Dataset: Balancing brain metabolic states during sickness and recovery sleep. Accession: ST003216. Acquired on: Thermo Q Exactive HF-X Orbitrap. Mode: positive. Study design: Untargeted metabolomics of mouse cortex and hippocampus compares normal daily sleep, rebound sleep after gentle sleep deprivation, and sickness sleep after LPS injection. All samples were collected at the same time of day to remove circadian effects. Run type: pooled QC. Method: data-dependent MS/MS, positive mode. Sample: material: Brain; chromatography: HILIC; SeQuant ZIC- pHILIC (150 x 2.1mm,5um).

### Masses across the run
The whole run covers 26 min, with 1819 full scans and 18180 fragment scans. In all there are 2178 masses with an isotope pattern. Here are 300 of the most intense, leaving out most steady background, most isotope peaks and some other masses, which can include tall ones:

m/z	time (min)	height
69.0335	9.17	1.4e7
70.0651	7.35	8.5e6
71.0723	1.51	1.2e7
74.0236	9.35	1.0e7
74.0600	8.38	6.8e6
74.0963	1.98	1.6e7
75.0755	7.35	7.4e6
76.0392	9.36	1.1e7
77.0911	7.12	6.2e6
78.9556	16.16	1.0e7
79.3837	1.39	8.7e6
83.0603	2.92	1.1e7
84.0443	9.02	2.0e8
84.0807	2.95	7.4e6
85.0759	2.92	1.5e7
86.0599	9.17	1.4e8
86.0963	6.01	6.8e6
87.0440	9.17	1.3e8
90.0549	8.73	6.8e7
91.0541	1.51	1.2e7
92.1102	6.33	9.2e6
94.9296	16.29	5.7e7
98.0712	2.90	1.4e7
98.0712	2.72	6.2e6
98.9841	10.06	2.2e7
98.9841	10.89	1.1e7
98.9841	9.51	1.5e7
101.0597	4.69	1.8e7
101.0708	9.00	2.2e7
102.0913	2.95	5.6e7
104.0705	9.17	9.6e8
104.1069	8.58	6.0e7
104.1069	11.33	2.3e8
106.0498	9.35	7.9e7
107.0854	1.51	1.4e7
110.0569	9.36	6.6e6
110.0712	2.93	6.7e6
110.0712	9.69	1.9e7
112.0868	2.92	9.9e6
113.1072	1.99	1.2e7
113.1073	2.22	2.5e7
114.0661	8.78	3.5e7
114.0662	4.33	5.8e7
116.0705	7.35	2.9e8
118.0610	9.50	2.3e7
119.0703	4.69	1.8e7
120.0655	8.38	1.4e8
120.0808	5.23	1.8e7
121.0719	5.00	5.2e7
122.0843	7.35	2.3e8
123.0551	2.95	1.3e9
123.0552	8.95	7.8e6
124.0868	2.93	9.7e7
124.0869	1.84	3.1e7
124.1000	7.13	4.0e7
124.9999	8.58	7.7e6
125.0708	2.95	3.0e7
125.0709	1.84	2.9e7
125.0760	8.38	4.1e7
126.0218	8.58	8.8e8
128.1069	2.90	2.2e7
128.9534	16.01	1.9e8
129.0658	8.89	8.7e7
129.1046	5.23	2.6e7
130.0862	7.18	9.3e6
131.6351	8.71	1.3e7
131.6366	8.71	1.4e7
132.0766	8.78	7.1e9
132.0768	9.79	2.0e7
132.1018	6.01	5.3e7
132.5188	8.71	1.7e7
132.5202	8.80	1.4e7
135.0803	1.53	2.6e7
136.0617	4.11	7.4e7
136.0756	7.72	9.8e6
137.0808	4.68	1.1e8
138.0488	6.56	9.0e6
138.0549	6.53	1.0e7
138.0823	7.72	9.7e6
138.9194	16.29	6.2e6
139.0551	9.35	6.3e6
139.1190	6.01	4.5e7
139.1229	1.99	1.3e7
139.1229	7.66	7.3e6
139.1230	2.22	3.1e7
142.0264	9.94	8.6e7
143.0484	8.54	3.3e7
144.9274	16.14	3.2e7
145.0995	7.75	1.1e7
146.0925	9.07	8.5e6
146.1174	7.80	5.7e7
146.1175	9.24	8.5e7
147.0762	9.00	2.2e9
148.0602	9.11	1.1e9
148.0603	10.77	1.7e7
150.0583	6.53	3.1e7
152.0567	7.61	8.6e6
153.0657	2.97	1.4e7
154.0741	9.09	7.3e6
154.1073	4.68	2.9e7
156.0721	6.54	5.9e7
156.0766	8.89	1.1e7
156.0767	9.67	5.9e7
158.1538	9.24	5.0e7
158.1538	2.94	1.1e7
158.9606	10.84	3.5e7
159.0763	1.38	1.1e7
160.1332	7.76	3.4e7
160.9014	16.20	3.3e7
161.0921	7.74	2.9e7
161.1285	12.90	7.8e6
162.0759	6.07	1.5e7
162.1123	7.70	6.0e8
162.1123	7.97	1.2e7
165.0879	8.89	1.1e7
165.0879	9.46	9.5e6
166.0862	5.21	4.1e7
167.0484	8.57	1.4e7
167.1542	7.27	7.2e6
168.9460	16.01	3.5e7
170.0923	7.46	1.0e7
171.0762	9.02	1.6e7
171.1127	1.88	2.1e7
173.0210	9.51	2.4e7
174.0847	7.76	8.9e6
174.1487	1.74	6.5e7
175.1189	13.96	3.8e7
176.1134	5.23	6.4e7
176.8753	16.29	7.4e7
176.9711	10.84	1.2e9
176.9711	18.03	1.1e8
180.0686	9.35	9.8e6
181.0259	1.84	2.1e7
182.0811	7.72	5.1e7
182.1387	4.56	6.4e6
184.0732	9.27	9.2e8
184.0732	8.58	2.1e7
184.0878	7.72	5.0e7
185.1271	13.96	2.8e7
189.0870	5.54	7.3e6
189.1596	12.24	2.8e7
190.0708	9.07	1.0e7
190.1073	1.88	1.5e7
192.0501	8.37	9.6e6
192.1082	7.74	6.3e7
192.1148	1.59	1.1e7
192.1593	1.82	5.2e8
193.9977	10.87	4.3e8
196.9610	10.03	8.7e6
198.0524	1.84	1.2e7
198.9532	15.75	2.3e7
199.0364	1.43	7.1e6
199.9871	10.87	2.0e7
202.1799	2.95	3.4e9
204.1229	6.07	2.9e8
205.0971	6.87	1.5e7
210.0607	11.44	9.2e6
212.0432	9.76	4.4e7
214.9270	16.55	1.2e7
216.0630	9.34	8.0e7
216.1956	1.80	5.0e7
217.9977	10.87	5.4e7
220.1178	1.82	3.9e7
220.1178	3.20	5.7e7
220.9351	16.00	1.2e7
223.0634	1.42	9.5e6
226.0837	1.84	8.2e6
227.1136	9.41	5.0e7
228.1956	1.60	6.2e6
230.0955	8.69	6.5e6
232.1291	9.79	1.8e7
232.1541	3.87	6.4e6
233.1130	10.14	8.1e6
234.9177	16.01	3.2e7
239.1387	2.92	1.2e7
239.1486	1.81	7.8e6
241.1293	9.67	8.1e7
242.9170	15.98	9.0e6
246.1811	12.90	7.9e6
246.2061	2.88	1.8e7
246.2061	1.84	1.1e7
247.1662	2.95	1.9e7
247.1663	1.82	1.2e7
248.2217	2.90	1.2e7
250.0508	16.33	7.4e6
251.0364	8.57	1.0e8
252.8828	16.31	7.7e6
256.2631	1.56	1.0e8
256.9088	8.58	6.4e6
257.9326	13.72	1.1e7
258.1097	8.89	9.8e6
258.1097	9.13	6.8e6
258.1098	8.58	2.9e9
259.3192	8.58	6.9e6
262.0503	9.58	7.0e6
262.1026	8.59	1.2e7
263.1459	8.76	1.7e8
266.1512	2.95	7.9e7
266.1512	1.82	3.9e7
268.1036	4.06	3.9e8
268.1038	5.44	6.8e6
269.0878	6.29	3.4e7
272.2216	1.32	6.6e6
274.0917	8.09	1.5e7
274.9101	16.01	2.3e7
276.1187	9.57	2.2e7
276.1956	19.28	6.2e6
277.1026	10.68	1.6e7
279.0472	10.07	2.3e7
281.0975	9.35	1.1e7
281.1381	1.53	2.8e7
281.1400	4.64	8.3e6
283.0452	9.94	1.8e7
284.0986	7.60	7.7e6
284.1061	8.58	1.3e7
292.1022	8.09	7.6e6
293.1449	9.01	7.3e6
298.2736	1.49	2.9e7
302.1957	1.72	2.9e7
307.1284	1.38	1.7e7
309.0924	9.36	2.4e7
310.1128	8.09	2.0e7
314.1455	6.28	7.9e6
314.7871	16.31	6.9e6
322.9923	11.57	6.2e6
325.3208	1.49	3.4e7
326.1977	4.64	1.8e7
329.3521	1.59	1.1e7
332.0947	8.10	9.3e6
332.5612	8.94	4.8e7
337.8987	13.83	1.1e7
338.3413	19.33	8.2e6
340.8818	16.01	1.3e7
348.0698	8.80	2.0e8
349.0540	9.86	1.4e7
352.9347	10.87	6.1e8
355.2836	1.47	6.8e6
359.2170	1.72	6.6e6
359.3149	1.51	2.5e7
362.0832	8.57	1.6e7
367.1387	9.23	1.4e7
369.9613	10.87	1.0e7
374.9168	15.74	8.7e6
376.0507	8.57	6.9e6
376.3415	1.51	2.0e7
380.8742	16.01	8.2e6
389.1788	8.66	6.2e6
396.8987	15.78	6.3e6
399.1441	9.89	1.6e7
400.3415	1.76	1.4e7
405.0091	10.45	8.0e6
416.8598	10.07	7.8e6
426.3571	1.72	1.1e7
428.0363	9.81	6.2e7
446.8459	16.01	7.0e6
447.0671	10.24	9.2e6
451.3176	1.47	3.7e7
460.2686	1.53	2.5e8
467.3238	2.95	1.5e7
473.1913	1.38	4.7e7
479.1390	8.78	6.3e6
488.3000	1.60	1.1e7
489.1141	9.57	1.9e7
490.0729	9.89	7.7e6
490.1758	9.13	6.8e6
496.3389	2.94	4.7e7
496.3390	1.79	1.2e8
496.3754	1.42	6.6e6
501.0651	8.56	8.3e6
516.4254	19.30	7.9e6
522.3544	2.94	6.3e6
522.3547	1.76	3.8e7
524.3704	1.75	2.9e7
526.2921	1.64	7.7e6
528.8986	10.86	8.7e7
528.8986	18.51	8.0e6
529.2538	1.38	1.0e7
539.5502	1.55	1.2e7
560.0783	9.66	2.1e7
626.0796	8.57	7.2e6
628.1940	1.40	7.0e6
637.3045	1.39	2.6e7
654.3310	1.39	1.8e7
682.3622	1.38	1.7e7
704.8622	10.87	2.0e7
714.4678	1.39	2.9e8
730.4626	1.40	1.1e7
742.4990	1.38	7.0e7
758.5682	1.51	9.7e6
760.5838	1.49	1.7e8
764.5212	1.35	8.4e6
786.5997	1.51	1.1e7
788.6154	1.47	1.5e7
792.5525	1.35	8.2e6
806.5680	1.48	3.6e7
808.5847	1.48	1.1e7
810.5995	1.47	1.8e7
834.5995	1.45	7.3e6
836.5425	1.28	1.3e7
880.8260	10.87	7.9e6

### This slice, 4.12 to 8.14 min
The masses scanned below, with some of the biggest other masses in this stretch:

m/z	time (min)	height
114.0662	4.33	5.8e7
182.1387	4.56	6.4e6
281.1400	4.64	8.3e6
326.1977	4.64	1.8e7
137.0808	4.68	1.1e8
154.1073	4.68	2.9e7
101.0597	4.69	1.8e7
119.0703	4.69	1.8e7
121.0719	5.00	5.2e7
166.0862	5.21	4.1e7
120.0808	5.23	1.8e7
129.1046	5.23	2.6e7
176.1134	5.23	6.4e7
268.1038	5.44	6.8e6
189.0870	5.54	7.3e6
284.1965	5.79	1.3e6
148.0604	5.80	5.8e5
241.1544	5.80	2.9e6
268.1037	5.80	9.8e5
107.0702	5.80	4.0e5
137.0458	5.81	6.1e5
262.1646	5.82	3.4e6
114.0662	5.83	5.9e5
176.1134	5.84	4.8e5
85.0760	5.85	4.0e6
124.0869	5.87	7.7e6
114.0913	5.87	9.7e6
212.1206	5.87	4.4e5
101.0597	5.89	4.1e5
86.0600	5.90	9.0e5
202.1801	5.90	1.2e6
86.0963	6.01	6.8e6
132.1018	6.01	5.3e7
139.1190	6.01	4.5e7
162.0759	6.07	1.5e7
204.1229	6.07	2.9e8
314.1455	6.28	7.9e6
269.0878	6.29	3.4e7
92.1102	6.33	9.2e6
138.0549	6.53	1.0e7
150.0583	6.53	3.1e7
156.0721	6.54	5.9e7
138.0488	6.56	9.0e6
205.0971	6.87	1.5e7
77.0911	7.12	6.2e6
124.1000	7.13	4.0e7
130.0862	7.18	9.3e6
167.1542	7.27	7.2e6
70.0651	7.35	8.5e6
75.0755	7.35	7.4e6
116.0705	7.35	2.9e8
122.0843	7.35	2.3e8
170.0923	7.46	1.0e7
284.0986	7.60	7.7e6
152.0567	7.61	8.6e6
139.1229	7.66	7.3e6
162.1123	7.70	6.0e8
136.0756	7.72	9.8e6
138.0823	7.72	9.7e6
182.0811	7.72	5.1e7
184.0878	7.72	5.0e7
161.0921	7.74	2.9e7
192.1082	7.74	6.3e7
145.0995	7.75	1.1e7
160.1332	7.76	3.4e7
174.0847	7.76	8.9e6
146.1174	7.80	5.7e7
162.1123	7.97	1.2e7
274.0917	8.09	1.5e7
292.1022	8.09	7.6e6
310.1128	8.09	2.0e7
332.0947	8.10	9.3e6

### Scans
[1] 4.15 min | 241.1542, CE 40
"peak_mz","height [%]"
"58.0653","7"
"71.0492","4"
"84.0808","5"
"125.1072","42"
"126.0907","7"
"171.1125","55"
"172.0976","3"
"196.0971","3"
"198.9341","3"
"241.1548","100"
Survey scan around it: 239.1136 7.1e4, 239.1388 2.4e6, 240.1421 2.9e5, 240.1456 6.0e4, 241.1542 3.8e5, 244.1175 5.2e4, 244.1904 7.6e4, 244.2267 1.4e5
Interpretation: Ion formula probably C12H21N2O3+. (p = 0.78).
Fragment ions: 58.0653 C3H8N+; 71.0492 C4H7O+; 84.0808 C5H10N+; 125.1072 C7H13N2+; 126.0907 C7H12NO+; 171.1125 C8H15N2O2+ (loss of C4H6O); 172.0976 C8H14NO3+ (loss of C4H7N); 196.0971 C10H14NO3+ (loss of C2H7N); 241.1548 precursor

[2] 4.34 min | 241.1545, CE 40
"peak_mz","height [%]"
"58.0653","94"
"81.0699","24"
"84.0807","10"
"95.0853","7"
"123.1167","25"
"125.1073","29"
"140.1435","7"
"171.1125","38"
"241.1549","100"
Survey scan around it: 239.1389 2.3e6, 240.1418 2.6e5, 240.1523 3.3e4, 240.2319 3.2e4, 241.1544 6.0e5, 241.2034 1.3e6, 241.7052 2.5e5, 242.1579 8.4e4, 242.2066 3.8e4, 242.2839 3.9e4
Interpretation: Composition C12H21N2O3+; not identified further. (p = 0.93).
Fragment ions: 58.0653 C3H8N+; 81.0699 C6H9+; 84.0807 C5H10N+; 95.0853 C7H11+; 123.1167 C9H15+; 125.1073 C7H13N2+; 140.1435 C9H18N+; 171.1125 C8H15N2O2+ (loss of C4H6O); 241.1549 precursor

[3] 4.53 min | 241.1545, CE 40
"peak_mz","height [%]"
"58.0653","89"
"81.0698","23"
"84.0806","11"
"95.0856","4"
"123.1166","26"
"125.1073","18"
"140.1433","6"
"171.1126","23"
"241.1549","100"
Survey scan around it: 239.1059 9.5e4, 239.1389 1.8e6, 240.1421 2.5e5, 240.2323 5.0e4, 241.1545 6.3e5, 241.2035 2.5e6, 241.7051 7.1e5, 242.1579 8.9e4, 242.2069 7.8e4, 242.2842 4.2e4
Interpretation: Likely formula C12H20N2O3 ([M+H]+, ion C12H21N2O3+). (p = 0.70) The spectrum may be mixed.
Chance of each structure for C12H20N2O3 [M+H]+: CC1(C)CC(OC(=O)CN=C=O)CC(C)(C)N1 (in silico) 0.12; none of these 0.88
Fragment ions: 58.0653 C3H8N+; 81.0698 C6H9+; 84.0806 C5H10N+; 95.0856 C7H11+; 123.1166 C9H15+; 125.1073 C7H13N2+; 140.1433 C9H18N+; 171.1126 C8H15N2O2+ (loss of C4H6O); 241.1549 precursor

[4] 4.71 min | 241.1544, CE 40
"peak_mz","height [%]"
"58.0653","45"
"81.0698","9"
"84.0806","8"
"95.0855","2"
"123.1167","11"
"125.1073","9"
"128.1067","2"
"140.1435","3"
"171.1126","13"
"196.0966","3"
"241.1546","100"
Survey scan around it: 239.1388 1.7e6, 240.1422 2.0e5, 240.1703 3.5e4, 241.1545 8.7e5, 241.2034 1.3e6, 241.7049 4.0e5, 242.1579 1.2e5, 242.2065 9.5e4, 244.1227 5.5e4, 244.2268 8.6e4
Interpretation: Ion formula probably C12H21N2O3+. (p = 0.78) The spectrum may be mixed.
Fragment ions: 58.0653 C3H8N+; 81.0698 C6H9+; 84.0806 C5H10N+; 95.0855 C7H11+; 123.1167 C9H15+; 125.1073 C7H13N2+; 128.1067 C7H14NO+; 140.1435 C9H18N+; 171.1126 C8H15N2O2+ (loss of C4H6O); 196.0966 C10H14NO3+ (loss of C2H7N); 241.1546 precursor

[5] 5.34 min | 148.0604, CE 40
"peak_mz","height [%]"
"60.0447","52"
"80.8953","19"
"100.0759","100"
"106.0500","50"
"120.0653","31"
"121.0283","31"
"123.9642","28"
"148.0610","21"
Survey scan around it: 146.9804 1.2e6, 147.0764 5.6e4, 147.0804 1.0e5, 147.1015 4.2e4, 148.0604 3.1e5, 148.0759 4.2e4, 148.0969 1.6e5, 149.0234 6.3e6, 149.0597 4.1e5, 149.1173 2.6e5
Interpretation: Likely formula C5H9NO4 ([M+H]+, ion C5H10NO4+).

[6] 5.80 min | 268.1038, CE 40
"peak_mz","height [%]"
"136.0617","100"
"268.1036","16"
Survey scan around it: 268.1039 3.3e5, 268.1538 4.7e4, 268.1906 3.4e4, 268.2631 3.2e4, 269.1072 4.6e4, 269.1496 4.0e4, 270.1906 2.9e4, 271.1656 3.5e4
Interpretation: Composition C10H14N5O4+; not identified further. (p = 0.96).
Chance of each structure for C10H13N5O4 [M+H]+: 2-(6-aminopurin-9-yl)-5-methoxyoxolane-3,4-diol, COC1OC(n2cnc3c(N)ncnc32)C(O)C1O 0.14; 2-(hydroxymethyl)-5-(2-imino-1H-purin-9-yl)oxolane-3,4-diol, N=c1nc2c(c[nH]1)ncn2C1OC(CO)C(O)C1O 0.09; Adenosine, Nc1ncnc2c1ncn2C1OC(CO)C(O)C1O 0.08; Nc1nncc2c1ncn2C1OC(CO)C(O)C1O 0.04; 2-(hydroxymethyl)-5-(6-imino-7H-purin-1-yl)oxolane-3,4-diol, N=c1c2[nH]cnc2ncn1C1OC(CO)C(O)C1O 0.03; none of these 0.62
Fragment ions: 136.0617 C5H6N5+; 268.1036 precursor

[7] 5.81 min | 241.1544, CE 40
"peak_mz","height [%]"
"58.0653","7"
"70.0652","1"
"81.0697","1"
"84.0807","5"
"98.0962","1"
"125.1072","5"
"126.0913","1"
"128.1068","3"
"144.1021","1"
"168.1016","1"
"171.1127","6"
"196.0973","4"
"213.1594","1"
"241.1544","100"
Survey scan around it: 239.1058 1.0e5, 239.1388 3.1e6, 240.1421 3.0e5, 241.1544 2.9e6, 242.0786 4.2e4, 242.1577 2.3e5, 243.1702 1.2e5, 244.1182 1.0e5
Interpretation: Ion formula probably C12H21N2O3+. (p = 0.78).
Fragment ions: 58.0653 C3H8N+; 70.0652 C4H8N+; 81.0697 C6H9+; 84.0807 C5H10N+; 98.0962 C6H12N+; 125.1072 C7H13N2+; 126.0913 C7H12NO+; 128.1068 C7H14NO+; 144.1021 C7H14NO2+ (loss of C5H7NO); 168.1016 C9H14NO2+ (loss of C3H7NO); 171.1127 C8H15N2O2+ (loss of C4H6O); 196.0973 C10H14NO3+ (loss of C2H7N); 213.1594 C11H21N2O2+ (loss of CO); 241.1544 precursor

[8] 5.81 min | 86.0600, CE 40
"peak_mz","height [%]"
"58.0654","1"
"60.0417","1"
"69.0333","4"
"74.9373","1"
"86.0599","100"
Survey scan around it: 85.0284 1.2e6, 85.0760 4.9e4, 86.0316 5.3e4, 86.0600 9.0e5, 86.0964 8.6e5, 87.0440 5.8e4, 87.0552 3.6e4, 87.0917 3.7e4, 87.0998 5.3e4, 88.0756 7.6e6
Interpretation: Composition C4H8NO+; not identified further. (p = 1.00) The spectrum may be mixed.
Fragment ions: 58.0654 C3H8N+ (loss of CO); 69.0333 C4H5O+ (loss of NH3); 86.0599 precursor

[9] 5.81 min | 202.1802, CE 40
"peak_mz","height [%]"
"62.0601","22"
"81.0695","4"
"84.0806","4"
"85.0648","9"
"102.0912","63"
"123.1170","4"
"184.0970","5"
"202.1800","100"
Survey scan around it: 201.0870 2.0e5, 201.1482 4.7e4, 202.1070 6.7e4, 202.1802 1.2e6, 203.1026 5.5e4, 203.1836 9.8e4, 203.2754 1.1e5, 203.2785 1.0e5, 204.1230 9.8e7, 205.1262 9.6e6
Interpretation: Neutral formula C11H23NO2 ([M+H]+); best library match 4-Hydroxy-1-(2-hydroxyethyl)-2,2,6,6-tetramethylpiperidine, SMILES CC1(C)CC(O)CC(C)(C)N1CCO.
Fragment ions: 62.0601 C2H8NO+; 81.0695 C6H9+; 84.0806 C5H10N+ tetrahydropyridinium (piperidine type); 85.0648 C5H9O+; 102.0912 C5H12NO+; 123.1170 C9H15+; 202.1800 precursor

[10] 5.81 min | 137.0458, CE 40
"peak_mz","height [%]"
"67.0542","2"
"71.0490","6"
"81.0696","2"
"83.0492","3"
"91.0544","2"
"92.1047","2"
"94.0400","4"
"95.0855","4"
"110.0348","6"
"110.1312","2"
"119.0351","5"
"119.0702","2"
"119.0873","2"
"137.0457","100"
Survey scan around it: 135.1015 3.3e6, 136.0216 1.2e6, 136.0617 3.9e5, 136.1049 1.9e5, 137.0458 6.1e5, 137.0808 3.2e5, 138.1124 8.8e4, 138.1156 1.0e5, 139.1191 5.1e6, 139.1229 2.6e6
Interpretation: Likely formula C5H4N4O ([M+H]+, ion C5H5N4O+).

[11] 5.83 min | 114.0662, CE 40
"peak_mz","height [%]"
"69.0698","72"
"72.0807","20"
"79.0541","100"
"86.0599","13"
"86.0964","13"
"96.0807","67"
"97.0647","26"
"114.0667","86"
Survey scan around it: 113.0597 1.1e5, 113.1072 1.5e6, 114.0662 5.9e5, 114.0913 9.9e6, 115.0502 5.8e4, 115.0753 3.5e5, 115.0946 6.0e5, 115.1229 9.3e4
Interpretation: Low-mass fragments fit 97.0647 C6H9O+, 86.0599 C4H8NO+, 69.0698 C5H9+. Formula: undetermined. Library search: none. The spectrum may be mixed.

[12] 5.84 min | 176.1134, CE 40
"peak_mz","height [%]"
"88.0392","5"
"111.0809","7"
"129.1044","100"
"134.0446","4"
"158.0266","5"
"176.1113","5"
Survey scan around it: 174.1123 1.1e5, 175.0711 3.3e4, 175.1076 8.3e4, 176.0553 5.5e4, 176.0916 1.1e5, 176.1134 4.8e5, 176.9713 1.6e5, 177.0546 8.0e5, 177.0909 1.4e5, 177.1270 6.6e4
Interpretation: Formula: undetermined. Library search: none.

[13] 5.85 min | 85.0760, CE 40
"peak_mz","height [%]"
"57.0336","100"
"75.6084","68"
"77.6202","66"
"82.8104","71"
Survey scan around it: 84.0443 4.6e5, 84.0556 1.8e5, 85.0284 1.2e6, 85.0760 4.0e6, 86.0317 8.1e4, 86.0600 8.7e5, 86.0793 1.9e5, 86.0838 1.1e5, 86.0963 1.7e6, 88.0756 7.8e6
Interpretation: Composition C4H9N2+; not identified further. Another ion of the same compound would help confirm this.

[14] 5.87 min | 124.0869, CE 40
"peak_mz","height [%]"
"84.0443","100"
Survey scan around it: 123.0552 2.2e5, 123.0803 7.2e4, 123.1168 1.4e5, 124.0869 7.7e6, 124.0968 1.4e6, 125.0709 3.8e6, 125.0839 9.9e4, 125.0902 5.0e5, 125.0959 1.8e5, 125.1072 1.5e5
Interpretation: Ion formula probably C6H10N3+. Some main peaks are unassigned, so the spectrum may be mixed.

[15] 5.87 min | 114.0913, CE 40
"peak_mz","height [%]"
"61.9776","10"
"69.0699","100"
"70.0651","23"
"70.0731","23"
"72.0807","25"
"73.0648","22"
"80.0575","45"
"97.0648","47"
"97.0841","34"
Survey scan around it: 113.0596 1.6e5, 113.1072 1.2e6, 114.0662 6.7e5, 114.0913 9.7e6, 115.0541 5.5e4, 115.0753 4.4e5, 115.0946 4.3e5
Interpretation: Likely formula C6H11NO ([M+H]+, ion C6H12NO+). (p = 0.86).
Fragment ions: 69.0699 C5H9+ (loss of CH3NO); 70.0651 C4H8N+ (loss of C2H4O); 72.0807 C4H10N+ (loss of C2H2O); 73.0648 C4H9O+ (loss of C2H3N); 97.0648 C6H9O+ (loss of NH3)

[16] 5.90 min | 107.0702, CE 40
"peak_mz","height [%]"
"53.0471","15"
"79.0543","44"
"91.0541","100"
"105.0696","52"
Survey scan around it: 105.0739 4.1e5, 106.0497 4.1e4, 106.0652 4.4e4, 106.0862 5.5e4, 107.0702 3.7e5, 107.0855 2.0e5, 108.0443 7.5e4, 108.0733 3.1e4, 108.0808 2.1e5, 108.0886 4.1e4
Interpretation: Likely formula C4H10O3 ([M+H]+, ion C4H11O3+). Some main peaks are unassigned, so the spectrum may be mixed.

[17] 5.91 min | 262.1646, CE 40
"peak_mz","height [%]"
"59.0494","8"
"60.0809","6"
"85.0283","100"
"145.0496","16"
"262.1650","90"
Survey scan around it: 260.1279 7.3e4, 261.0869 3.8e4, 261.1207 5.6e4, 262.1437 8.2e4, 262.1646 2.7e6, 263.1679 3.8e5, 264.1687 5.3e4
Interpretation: acylcarnitine; CAR 5:0;O; C12H23NO5; [M+H]+.
Fragment ions: 59.0494 C3H7O+; 60.0809 C3H10N+; 85.0283 C4H5O2+; 145.0496 C6H9O4+; 262.1650 precursor

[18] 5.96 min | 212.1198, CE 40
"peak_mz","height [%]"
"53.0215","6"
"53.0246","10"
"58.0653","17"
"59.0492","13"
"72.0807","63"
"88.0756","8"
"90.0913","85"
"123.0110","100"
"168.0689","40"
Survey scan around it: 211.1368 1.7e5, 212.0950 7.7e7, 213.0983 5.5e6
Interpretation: Low-mass fragments fit 72.0807 C4H10N+, 58.0653 C3H8N+. Formula: undetermined. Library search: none. The spectrum may be mixed.

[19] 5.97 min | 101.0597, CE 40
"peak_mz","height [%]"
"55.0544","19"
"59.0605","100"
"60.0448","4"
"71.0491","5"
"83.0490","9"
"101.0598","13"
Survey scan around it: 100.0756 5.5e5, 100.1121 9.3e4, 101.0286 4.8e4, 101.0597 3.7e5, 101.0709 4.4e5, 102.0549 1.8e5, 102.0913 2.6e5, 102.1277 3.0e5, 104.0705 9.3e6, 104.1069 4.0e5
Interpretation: Composition C5H9O2+; not identified further. Some main peaks are unassigned, so the spectrum may be mixed. The spectrum may be mixed.

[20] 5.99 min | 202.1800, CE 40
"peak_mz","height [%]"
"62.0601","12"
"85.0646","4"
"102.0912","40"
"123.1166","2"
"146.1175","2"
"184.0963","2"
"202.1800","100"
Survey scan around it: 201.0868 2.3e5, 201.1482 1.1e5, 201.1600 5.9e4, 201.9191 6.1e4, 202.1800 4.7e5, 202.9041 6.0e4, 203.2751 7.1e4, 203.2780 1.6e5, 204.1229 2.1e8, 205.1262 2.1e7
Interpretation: Tentatively 4-Hydroxy-1-(2-hydroxyethyl)-2,2,6,6-tetramethylpiperidine, CC1(C)CC(O)CC(C)(C)N1CCO (C11H23NO2, [M+H]+). (p = 0.64).
Chance of each structure for C11H23NO2 [M+H]+: 4-Hydroxy-1-(2-hydroxyethyl)-2,2,6,6-tetramethylpiperidine, CC1(C)CC(O)CC(C)(C)N1CCO 0.64; 1-(2-hydroxyethyl)-2,2,5,6-tetramethylpiperidin-4-ol, CC1C(O)CC(C)(C)N(CCO)C1C 0.04; 1-(2-hydroxyethyl)-2,2,5,5-tetramethylpiperidin-4-ol, CC1(C)CN(CCO)C(C)(C)CC1O 0.04; none of these 0.28
Fragment ions: 62.0601 C2H8NO+; 85.0646 C5H9O+; 102.0912 C5H12NO+; 123.1166 C9H15+; 146.1175 C7H16NO2+ (loss of C4H8); 202.1800 precursor

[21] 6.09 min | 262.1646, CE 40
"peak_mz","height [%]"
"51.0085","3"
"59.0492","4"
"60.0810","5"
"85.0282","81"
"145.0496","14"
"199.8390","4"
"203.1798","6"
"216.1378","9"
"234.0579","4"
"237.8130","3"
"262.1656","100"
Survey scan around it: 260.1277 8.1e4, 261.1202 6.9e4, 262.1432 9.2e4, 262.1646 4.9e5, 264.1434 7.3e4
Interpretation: CAR 5:0;O, C12H23NO5, [M+H]+; acylcarnitine by its class-specific fragments.
Fragment ions: 59.0492 C3H7O+; 60.0810 C3H10N+; 85.0282 C4H5O2+; 145.0496 C6H9O4+; 262.1656 precursor

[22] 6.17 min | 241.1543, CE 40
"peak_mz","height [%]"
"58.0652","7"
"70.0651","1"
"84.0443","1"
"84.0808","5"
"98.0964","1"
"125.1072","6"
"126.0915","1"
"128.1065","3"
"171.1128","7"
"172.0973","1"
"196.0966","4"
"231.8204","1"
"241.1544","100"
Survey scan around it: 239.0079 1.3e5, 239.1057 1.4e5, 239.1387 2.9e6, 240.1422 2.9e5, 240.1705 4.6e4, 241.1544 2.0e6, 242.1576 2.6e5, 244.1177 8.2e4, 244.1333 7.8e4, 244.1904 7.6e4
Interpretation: Ion formula probably C12H21N2O3+. (p = 0.78).
Fragment ions: 58.0652 C3H8N+; 70.0651 C4H8N+; 84.0443 C4H6NO+; 84.0808 C5H10N+; 98.0964 C6H12N+; 125.1072 C7H13N2+; 126.0915 C7H12NO+; 128.1065 C7H14NO+; 171.1128 C8H15N2O2+ (loss of C4H6O); 172.0973 C8H14NO3+ (loss of C4H7N); 196.0966 C10H14NO3+ (loss of C2H7N); 241.1544 precursor

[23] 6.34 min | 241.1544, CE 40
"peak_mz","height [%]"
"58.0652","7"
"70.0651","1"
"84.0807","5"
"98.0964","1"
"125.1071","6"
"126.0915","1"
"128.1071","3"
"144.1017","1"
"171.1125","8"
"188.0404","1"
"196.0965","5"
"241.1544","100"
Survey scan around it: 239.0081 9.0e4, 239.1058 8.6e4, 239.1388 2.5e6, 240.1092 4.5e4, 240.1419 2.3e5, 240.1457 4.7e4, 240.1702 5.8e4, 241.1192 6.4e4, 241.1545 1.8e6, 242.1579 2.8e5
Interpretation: Ion formula probably C12H21N2O3+. (p = 0.78).
Fragment ions: 58.0652 C3H8N+; 70.0651 C4H8N+; 84.0807 C5H10N+; 98.0964 C6H12N+; 125.1071 C7H13N2+; 126.0915 C7H12NO+; 128.1071 C7H14NO+; 144.1017 C7H14NO2+ (loss of C5H7NO); 171.1125 C8H15N2O2+ (loss of C4H6O); 196.0965 C10H14NO3+ (loss of C2H7N); 241.1544 precursor

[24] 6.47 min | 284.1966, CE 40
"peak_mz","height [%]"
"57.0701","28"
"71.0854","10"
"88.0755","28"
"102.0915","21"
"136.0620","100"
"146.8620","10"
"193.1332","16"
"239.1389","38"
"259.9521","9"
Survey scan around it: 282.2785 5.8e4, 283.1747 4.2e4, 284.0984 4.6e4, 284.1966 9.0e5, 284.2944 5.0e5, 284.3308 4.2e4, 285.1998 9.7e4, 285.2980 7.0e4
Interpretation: Neutral losses: C2H7N to 239.1389, C3H9NO2 to 193.1332. Low-mass fragments fit 102.0915 C5H12NO+, 88.0755 C4H10NO+, 71.0854 C5H11+, 57.0701 C4H9+. Formula: undetermined. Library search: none.

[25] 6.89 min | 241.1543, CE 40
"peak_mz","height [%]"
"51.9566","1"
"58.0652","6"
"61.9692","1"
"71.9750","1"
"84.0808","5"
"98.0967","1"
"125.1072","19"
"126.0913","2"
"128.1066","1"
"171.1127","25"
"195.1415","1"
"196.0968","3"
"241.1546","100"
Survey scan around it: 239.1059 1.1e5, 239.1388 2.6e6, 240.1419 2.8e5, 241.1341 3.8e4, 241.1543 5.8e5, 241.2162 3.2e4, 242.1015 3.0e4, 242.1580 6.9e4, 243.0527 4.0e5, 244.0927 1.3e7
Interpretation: Ion formula probably C12H21N2O3+. (p = 0.78).
Fragment ions: 58.0652 C3H8N+; 84.0808 C5H10N+; 98.0967 C6H12N+; 125.1072 C7H13N2+; 126.0913 C7H12NO+; 128.1066 C7H14NO+; 171.1127 C8H15N2O2+ (loss of C4H6O); 196.0968 C10H14NO3+ (loss of C2H7N); 241.1546 precursor

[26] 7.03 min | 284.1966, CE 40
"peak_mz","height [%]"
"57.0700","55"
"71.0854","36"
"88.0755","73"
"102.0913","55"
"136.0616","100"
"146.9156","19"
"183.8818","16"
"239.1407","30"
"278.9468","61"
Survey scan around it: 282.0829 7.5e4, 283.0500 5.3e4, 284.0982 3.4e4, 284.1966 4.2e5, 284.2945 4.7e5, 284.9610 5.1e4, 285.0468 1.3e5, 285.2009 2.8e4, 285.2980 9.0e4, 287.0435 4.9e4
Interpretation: Low-mass fragments fit 102.0913 C5H12NO+, 88.0755 C4H10NO+, 71.0854 C5H11+, 57.0700 C4H9+. Formula: undetermined. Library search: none. The spectrum may be mixed.

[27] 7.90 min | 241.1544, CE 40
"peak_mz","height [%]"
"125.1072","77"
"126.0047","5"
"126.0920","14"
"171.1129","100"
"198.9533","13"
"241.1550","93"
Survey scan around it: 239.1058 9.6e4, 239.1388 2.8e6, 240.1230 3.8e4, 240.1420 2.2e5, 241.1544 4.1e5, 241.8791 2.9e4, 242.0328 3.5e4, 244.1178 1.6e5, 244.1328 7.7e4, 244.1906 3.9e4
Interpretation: Composition C12H21N2O3+; not identified further. (p = 0.91).
Fragment ions: 125.1072 C7H13N2+; 126.0920 C7H12NO+; 171.1129 C8H15N2O2+ (loss of C4H6O); 241.1550 precursor

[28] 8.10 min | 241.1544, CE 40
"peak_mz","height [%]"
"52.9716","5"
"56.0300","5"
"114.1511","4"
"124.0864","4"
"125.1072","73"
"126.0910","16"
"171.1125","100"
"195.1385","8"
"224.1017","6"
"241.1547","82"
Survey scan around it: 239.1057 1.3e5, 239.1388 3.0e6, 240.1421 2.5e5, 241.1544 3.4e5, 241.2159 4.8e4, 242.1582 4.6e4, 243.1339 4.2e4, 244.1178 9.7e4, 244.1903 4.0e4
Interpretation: Composition C12H21N2O3+; not identified further. (p = 0.91).
Fragment ions: 125.1072 C7H13N2+; 126.0910 C7H12NO+; 171.1125 C8H15N2O2+ (loss of C4H6O); 241.1547 precursor

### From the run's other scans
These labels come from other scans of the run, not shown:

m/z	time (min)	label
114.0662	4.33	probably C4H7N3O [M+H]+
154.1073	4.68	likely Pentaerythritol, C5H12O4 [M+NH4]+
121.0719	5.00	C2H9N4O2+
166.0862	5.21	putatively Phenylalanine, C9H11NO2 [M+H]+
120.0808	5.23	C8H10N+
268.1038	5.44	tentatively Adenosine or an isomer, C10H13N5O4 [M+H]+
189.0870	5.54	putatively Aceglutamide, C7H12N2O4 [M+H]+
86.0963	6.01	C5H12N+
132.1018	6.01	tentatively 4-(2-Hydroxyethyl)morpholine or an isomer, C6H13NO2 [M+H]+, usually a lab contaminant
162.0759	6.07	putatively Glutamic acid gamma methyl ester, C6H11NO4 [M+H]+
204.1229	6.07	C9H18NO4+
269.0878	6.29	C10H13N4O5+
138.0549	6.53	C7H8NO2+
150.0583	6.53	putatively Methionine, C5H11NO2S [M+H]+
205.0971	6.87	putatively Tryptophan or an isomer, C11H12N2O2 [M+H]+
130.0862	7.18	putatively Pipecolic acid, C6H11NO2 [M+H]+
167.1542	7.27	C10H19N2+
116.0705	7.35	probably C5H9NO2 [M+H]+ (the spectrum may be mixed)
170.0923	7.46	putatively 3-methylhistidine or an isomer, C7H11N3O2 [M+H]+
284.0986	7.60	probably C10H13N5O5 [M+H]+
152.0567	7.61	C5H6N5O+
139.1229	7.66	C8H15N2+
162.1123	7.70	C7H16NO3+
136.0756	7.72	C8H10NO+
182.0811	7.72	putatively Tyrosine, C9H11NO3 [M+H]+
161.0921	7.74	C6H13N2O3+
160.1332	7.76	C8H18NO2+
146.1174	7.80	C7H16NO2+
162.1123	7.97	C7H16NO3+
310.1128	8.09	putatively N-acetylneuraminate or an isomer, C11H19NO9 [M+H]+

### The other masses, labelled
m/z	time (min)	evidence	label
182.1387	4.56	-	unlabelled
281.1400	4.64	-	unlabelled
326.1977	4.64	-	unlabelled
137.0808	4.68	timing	probably [M+H]+ of the molecule that gives 154.1073 (likely Pentaerythritol)
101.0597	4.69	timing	probably [M+H-2H2O]+ of the molecule that gives 154.1073 (likely Pentaerythritol)
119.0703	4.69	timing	probably [M+H-H2O]+ of the molecule that gives 154.1073 (likely Pentaerythritol)
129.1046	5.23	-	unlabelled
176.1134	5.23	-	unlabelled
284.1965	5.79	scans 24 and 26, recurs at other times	unlabelled (perhaps background, or a peak's tail)
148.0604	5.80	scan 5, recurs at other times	probably C5H9NO4 [M+H]+ (perhaps background, or a peak's tail)
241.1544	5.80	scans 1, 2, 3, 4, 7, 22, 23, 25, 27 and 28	probably C12H20N2O3 [M+H]+ (the spectrum may be mixed)
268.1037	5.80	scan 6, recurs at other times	C10H14N5O4+ (perhaps background, or a peak's tail)
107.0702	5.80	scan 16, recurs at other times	probably C4H10O3 [M+H]+ (the spectrum may be mixed) (perhaps background, or a peak's tail)
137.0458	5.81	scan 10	probably C5H4N4O [M+H]+
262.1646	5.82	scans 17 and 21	CAR 5:0;O, C12H23NO5 [M+H]+
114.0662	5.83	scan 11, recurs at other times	unlabelled (perhaps background, or a peak's tail)
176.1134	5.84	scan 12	unlabelled
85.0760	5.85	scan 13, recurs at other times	probably C4H9N2+ (perhaps background, or a peak's tail)
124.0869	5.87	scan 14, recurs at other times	tentatively C6H10N3+ (the spectrum may be mixed) (perhaps background, or a peak's tail)
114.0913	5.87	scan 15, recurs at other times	probably C6H11NO [M+H]+ (perhaps background, or a peak's tail)
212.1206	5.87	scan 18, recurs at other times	unlabelled (perhaps background, or a peak's tail)
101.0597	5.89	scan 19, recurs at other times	probably C5H9O2+ (the spectrum may be mixed) (perhaps background, or a peak's tail)
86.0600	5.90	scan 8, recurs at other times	C4H8NO+ (the spectrum may be mixed) (perhaps background, or a peak's tail)
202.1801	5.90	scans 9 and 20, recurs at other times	putatively 4-Hydroxy-1-(2-hydroxyethyl)-2,2,6,6-tetramethylpiperidine, C11H23NO2 [M+H]+, usually a lab contaminant (perhaps background, or a peak's tail)
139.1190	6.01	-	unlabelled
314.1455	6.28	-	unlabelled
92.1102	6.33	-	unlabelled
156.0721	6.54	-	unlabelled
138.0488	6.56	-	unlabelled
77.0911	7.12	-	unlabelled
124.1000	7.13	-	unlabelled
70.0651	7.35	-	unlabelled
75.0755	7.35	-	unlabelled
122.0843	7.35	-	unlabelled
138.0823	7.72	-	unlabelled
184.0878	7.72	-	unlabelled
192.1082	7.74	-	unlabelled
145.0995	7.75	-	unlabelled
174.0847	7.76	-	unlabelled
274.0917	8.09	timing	probably [M+H-2H2O]+ of the molecule that gives 310.1128 (putatively N-acetylneuraminate or an isomer)
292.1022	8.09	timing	probably [M+H-H2O]+ of the molecule that gives 310.1128 (putatively N-acetylneuraminate or an isomer)
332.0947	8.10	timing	probably [M+Na]+ of the molecule that gives 310.1128 (putatively N-acetylneuraminate or an isomer)

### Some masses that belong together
- At 4.68 min, 4 masses probably come from one molecule, likely Pentaerythritol (C5H12O4): 154.1073 [M+NH4]+, 137.0808 [M+H]+, 119.0703 [M+H-H2O]+ and 101.0597 [M+H-2H2O]+.
- At 8.09 min, 4 masses probably come from one molecule, putatively N-acetylneuraminate or an isomer (C11H19NO9): 310.1128 [M+H]+, 332.0947 [M+Na]+, 292.1022 [M+H-H2O]+ and 274.0917 [M+H-2H2O]+.